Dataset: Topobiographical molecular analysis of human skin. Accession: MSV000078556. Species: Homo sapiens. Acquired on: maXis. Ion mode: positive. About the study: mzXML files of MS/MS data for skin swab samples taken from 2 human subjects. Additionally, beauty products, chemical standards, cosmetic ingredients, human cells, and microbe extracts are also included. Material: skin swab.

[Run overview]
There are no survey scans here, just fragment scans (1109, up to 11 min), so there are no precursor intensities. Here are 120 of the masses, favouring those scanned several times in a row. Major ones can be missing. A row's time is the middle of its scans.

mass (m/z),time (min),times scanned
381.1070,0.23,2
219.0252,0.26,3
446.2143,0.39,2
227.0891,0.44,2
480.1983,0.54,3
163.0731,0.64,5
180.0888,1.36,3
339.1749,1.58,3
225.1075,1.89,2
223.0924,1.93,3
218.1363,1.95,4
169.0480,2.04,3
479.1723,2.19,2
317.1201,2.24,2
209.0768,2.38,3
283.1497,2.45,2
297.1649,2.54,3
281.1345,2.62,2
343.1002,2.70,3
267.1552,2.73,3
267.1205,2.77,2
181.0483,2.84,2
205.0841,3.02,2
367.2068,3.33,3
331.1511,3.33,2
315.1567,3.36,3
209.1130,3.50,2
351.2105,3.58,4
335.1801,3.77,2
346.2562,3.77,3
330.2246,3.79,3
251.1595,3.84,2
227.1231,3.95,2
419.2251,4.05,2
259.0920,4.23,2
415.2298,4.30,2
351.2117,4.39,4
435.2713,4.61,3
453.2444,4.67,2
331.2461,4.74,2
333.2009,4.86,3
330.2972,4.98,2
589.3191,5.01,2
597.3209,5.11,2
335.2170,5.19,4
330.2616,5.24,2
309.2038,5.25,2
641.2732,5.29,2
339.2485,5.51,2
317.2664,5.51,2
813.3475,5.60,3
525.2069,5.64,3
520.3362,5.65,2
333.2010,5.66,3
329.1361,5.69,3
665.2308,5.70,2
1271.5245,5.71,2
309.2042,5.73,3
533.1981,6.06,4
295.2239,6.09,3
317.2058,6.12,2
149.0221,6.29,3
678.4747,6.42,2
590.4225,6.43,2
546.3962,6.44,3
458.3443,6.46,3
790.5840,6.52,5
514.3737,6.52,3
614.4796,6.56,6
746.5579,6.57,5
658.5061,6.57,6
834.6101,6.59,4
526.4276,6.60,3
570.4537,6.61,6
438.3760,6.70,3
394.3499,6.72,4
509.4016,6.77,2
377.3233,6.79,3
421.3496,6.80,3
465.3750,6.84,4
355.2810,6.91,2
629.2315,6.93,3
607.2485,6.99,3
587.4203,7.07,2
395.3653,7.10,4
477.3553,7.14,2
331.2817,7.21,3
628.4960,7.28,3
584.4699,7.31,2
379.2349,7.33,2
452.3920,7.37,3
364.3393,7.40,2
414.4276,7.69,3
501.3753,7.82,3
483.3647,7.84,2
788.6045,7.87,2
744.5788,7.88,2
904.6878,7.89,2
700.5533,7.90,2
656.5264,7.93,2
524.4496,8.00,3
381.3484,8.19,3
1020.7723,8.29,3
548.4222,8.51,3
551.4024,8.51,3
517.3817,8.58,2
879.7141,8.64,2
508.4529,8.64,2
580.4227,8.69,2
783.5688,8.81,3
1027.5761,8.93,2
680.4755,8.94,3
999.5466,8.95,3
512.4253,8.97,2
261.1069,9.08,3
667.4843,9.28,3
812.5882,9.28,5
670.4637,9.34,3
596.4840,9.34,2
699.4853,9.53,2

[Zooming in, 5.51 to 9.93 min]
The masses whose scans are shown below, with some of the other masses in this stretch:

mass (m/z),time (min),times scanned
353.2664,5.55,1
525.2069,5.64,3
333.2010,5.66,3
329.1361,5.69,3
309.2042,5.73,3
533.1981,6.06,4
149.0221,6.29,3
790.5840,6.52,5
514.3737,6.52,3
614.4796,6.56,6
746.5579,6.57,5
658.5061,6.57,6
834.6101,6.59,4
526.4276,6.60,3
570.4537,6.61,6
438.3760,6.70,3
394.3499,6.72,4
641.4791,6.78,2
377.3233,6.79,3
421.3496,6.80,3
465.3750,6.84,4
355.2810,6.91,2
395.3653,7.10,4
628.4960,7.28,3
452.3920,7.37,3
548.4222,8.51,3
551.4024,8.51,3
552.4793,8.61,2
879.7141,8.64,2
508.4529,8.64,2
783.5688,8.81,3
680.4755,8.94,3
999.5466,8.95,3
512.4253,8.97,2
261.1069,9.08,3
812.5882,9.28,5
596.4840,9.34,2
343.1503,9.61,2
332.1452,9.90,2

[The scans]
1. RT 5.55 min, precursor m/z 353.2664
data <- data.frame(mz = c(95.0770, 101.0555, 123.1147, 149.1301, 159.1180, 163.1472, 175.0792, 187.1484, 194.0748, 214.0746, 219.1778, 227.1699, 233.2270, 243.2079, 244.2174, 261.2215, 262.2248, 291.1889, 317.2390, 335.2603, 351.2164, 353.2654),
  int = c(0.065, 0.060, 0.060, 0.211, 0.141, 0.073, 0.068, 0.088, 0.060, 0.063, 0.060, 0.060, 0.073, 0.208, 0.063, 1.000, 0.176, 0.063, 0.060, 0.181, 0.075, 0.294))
Ion C21H37O4+, likely [M+H]+ of C21H36O4; structure open. (p = 0.72).
Annotated peaks:
m/z 353.2654 C21H37O4+ precursor
m/z 261.2215 C18H29O+
m/z 243.2079 C18H27+
m/z 233.2270 C17H29+
m/z 187.1484 C14H19+
m/z 163.1472 C12H19+
m/z 149.1301 C11H17+
m/z 123.1147 C9H15+

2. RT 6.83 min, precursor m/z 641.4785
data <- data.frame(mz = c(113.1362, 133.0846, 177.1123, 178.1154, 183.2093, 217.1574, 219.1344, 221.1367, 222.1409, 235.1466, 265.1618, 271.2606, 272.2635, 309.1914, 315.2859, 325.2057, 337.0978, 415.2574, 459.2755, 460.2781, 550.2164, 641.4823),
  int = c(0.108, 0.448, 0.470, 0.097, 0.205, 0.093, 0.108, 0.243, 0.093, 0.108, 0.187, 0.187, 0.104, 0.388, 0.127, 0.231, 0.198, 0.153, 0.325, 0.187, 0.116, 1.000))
Best ion formula, uncertain: C33H69O11+. (p = 0.58).
Annotated peaks:
m/z 641.4823 C33H69O11+ precursor
m/z 459.2755 C20H43O11+
m/z 315.2859 C19H39O3+
m/z 309.1914 C14H29O7+
m/z 271.2606 C17H35O2+
m/z 265.1618 C12H25O6+
m/z 235.1466 C18H19+
m/z 221.1367 C10H21O5+
m/z 219.1344 C14H19O2+
m/z 217.1574 C15H21O+
m/z 183.2093 C13H27+
m/z 177.1123 C8H17O4+
m/z 133.0846 C6H13O3+
Structure candidates for C33H68O11 [M+H]+, most likely first:
14% C13-Alcohol-10-ethoxylate, CCCCCCCCCCCCCOCCOCCOCCOCCOCCOCCOCCOCCOCCOCCO
86% other

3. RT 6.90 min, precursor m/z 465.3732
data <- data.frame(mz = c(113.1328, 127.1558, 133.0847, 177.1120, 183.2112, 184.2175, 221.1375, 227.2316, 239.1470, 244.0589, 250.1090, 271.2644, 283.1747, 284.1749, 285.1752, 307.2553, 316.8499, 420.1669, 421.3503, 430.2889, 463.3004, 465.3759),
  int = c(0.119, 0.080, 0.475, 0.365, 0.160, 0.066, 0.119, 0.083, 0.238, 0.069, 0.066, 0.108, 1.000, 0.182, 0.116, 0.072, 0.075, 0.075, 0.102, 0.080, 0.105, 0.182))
Ion C25H53O7+, likely [M+H]+ of C25H52O7; structure open. (p = 0.90). Class: Organooxygen compounds.
Annotated peaks:
m/z 465.3759 C25H53O7+ precursor
m/z 421.3503 C23H49O6+
m/z 283.1747 C12H27O7+
m/z 271.2644 C17H35O2+
m/z 239.1470 C10H23O6+
m/z 183.2112 C13H27+
m/z 113.1328 C8H17+
Structure candidates for C25H52O7 [M+H]+, most likely first:
21% CCCCCCCCCCCCCOCCOCCOCCOCCOCCOCCO
12% CC(C)CCCCCCCCCCOCCOCCOCCOCCOCCOCCO
67% other

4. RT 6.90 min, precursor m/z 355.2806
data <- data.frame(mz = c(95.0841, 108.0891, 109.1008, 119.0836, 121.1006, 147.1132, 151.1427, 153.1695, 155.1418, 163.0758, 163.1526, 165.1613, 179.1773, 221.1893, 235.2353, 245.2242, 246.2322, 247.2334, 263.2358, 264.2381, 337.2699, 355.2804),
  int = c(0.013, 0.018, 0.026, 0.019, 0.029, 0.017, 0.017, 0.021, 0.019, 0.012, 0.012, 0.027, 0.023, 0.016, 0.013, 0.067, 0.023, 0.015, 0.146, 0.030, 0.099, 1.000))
Tentatively the lipid MG 18:2 (C21H38O4, [M+H]+). (p = 0.58).
Annotated peaks:
m/z 355.2804 C21H39O4+ precursor
m/z 337.2699 C21H37O3+
m/z 263.2358 C18H31O+
m/z 245.2242 C18H29+
m/z 221.1893 C15H25O+
m/z 179.1773 C13H23+
m/z 165.1613 C12H21+
m/z 163.0758 C10H11O2+
m/z 155.1418 C10H19O+
m/z 121.1006 C9H13+
m/z 119.0836 C9H11+
m/z 109.1008 C8H13+
m/z 95.0841 C7H11+

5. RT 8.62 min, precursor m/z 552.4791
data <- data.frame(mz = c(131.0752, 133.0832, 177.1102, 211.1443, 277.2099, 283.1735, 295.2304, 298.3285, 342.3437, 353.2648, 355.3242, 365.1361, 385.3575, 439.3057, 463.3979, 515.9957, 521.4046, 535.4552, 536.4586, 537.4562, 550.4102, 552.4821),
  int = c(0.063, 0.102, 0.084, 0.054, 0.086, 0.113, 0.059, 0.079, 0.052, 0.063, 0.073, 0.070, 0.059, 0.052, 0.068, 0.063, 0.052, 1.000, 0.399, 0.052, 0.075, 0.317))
Ion C30H66NO7+, likely [M+NH4]+ of C30H62O7; structure open. (p = 0.89). Class: Organooxygen compounds. This scan alone may not settle the call.
Annotated peaks:
m/z 552.4821 C30H66NO7+ precursor
m/z 535.4552 C30H63O7+
m/z 463.3979 C26H55O6+
m/z 283.1735 C12H27O7+
Structure candidates for C30H62O7 [M+NH4]+, most likely first:
39% CCCCCCCCCCCCCCCCCCOCCOCCOCCOCCOCCOCCO
61% other

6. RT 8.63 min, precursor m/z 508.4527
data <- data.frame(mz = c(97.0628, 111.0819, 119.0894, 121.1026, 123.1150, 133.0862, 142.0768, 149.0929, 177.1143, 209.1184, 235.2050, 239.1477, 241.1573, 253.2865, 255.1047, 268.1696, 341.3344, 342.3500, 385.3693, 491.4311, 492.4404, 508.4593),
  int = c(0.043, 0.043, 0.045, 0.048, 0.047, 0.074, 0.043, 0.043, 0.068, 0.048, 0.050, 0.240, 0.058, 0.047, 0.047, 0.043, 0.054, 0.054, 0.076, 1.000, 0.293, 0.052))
Ion C28H62NO6+, likely [M+NH4]+ of C28H58O6; structure open. This scan alone may not settle the call. (p = 0.87).
Annotated peaks:
m/z 508.4593 C28H62NO6+ precursor
m/z 491.4311 C28H59O6+
m/z 253.2865 C18H37+
m/z 239.1477 C10H23O6+
m/z 235.2050 C16H27O+
m/z 123.1150 C9H15+
m/z 97.0628 C6H9O+
Structure candidates for C28H58O6 [M+NH4]+, most likely first:
36% 2-[2-[2-[2-(2-octadecoxyethoxy)ethoxy]ethoxy]ethoxy]ethanol, CCCCCCCCCCCCCCCCCCOCCOCCOCCOCCOCCO
64% other

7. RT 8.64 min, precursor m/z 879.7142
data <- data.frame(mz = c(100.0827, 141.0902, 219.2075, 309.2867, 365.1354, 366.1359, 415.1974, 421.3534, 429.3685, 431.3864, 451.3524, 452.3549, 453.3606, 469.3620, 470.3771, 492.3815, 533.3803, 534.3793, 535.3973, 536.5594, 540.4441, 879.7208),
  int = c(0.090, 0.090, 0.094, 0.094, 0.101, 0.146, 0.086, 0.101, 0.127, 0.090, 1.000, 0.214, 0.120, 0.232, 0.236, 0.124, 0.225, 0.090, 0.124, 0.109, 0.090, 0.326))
Best ion formula, uncertain: C58H96NaO4+. This scan alone may not settle the call. (p = 0.85).
Annotated peaks:
m/z 879.7208 C58H96NaO4+ precursor
m/z 141.0902 C8H13O2+

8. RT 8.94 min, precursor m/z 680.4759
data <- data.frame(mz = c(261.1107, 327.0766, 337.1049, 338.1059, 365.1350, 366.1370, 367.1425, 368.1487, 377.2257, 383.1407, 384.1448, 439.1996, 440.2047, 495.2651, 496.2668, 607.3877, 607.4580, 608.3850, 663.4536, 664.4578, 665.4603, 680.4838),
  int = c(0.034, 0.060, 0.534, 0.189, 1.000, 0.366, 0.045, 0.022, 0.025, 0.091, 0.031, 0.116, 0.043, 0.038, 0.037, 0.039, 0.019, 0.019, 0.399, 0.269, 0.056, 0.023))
Best ion formula, uncertain: C42H67NO4P+. This scan alone may not settle the call.

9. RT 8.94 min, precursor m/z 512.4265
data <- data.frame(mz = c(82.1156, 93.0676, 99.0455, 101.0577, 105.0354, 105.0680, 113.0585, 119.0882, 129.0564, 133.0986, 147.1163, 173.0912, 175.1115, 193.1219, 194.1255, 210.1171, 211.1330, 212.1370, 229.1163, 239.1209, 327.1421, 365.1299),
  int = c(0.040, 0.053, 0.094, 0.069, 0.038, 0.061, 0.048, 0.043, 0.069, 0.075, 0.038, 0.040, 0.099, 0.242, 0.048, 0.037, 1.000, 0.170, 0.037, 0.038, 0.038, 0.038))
Best ion formula, uncertain: C30H58NO5+. (p = 0.55).
Annotated peaks:
m/z 211.1330 C12H19O3+
m/z 193.1219 C12H17O2+
m/z 175.1115 C12H15O+
m/z 133.0986 C10H13+
m/z 113.0585 C6H9O2+
m/z 105.0680 C8H9+
m/z 101.0577 C5H9O2+
m/z 93.0676 C7H9+

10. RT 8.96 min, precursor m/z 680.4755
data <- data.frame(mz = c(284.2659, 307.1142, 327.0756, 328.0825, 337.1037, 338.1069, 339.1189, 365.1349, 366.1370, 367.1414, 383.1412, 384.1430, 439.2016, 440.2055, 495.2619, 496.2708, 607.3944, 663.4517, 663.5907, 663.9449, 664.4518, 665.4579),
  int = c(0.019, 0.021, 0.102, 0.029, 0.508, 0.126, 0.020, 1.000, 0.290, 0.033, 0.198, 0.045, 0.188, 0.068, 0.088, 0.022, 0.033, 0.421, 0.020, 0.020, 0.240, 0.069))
Best ion formula, uncertain: C42H67NO4P+. This scan alone may not settle the call.

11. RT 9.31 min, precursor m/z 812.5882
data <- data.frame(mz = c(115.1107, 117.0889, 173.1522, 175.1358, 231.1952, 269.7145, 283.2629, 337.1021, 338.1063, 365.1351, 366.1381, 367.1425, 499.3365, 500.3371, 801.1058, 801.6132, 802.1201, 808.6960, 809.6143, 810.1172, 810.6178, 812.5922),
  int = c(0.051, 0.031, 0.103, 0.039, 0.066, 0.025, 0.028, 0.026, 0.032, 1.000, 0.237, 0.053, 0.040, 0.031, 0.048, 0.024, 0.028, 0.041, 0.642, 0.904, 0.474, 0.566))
Best ion formula, uncertain: C45H82NO11+. Another ion of the same compound would help confirm this.

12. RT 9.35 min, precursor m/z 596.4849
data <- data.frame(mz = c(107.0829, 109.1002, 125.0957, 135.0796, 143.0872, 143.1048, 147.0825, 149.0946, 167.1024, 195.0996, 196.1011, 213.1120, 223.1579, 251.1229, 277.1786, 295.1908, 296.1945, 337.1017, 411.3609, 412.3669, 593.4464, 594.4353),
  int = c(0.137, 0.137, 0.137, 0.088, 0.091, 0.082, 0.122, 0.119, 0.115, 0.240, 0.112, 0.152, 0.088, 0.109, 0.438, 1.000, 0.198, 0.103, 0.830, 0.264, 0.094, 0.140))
Ion C35H66NO6+, likely [M+NH4]+ of C35H62O6; structure open. This scan alone may not settle the call. (p = 0.81).
Annotated peaks:
m/z 295.1908 C17H27O4+
m/z 277.1786 C17H25O3+
m/z 213.1120 C11H17O4+
m/z 195.0996 C11H15O3+
m/z 149.0946 C10H13O+
m/z 143.1048 C8H15O2+
m/z 135.0796 C9H11O+
m/z 125.0957 C8H13O+
m/z 109.1002 C8H13+

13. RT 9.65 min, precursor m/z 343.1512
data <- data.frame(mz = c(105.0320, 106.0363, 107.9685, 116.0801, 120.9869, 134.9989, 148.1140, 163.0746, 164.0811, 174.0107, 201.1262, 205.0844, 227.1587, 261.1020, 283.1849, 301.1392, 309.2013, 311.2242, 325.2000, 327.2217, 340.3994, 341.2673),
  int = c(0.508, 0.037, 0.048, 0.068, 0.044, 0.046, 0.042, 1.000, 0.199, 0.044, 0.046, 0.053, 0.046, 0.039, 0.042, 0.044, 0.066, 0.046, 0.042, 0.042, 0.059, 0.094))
[M+H]+ of C20H22O5; probably Di(propylene glycol) dibenzoate, CC(COCC(C)OC(=O)c1ccccc1)OC(=O)c1ccccc1 or a near isomer. (p = 0.81). Class: Benzene and substituted derivatives.
Annotated peaks:
m/z 301.1392 C18H21O4+
m/z 205.0844 C12H13O3+
m/z 201.1262 C14H17O+
m/z 163.0746 C10H11O2+
m/z 105.0320 C7H5O+
Structure candidates for C20H22O5 [M+H]+, most likely first:
30% Di(propylene glycol) dibenzoate, CC(COCC(C)OC(=O)c1ccccc1)OC(=O)c1ccccc1
11% 2-(2-benzoyloxypropoxy)propyl benzoate, CC(COC(=O)c1ccccc1)OCC(C)OC(=O)c1ccccc1
10% 3-(3-benzoyloxypropoxy)propyl benzoate, O=C(OCCCOCCCOC(=O)c1ccccc1)c1ccccc1
9% 2-(1-benzoyloxypropan-2-yloxy)propyl benzoate, CC(COC(=O)c1ccccc1)OC(C)COC(=O)c1ccccc1
40% other

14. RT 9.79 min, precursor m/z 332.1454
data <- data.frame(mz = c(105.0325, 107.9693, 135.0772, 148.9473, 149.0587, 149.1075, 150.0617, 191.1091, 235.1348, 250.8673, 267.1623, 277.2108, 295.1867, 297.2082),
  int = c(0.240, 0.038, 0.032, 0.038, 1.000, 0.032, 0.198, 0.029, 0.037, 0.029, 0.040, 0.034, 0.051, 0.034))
[M+NH4]+ of C18H18O5; probably Diethylene glycol dibenzoate, O=C(OCCOCCOC(=O)c1ccccc1)c1ccccc1 or a near isomer. (p = 0.87). Class: Benzene and substituted derivatives.
Annotated peaks:
m/z 149.0587 C9H9O2+
m/z 105.0325 C7H5O+
Structure candidates for C18H18O5 [M+NH4]+, most likely first:
48% Diethylene glycol dibenzoate, O=C(OCCOCCOC(=O)c1ccccc1)c1ccccc1
52% other

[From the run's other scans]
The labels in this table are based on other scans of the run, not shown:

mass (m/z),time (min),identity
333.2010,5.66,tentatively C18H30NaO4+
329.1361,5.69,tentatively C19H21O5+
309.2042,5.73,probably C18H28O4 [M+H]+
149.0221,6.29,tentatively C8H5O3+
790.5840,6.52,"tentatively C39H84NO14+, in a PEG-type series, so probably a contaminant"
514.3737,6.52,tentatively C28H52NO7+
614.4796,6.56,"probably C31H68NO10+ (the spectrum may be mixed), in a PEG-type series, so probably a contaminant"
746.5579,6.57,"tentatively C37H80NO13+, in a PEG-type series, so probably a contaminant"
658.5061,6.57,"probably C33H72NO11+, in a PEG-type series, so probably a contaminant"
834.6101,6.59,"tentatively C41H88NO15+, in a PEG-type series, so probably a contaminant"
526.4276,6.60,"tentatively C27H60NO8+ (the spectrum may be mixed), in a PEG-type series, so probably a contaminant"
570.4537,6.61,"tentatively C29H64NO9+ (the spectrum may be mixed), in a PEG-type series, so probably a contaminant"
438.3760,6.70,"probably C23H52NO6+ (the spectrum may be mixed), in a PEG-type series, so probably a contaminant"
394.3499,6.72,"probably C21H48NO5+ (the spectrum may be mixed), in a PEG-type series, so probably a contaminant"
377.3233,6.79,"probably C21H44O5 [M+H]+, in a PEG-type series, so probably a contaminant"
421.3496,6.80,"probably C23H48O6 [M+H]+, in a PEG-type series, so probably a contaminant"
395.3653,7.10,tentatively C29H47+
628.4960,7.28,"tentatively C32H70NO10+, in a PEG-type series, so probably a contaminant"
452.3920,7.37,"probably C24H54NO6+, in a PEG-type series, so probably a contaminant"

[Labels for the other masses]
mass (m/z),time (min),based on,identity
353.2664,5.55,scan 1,probably C21H36O4 [M+H]+
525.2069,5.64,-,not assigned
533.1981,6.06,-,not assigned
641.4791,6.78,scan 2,"tentatively C33H69O11+, in a PEG-type series, so probably a contaminant"
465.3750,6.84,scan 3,"probably C25H52O7 [M+H]+, in a PEG-type series, so probably a contaminant"
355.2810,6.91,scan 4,"tentatively MG 18:2, C21H38O4 [M+H]+"
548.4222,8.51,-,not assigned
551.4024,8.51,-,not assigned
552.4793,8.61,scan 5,"probably C30H62O7 [M+NH4]+, in a PEG-type series, so probably a contaminant"
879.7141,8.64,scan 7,tentatively C58H96NaO4+
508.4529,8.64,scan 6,"probably C28H58O6 [M+NH4]+, in a PEG-type series, so probably a contaminant"
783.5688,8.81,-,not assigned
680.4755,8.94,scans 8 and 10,tentatively C42H67NO4P+
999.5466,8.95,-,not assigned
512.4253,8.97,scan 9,tentatively C30H58NO5+
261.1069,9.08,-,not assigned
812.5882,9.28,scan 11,tentatively C45H82NO11+
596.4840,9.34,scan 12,probably C35H62O6 [M+NH4]+
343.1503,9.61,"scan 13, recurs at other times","likely Di(propylene glycol) dibenzoate or an isomer, C20H22O5 [M+H]+, usually a lab contaminant (perhaps background, or a peak's tail)"
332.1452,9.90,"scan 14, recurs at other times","likely Diethylene glycol dibenzoate or an isomer, C18H18O5 [M+NH4]+, usually a lab contaminant (perhaps background, or a peak's tail)"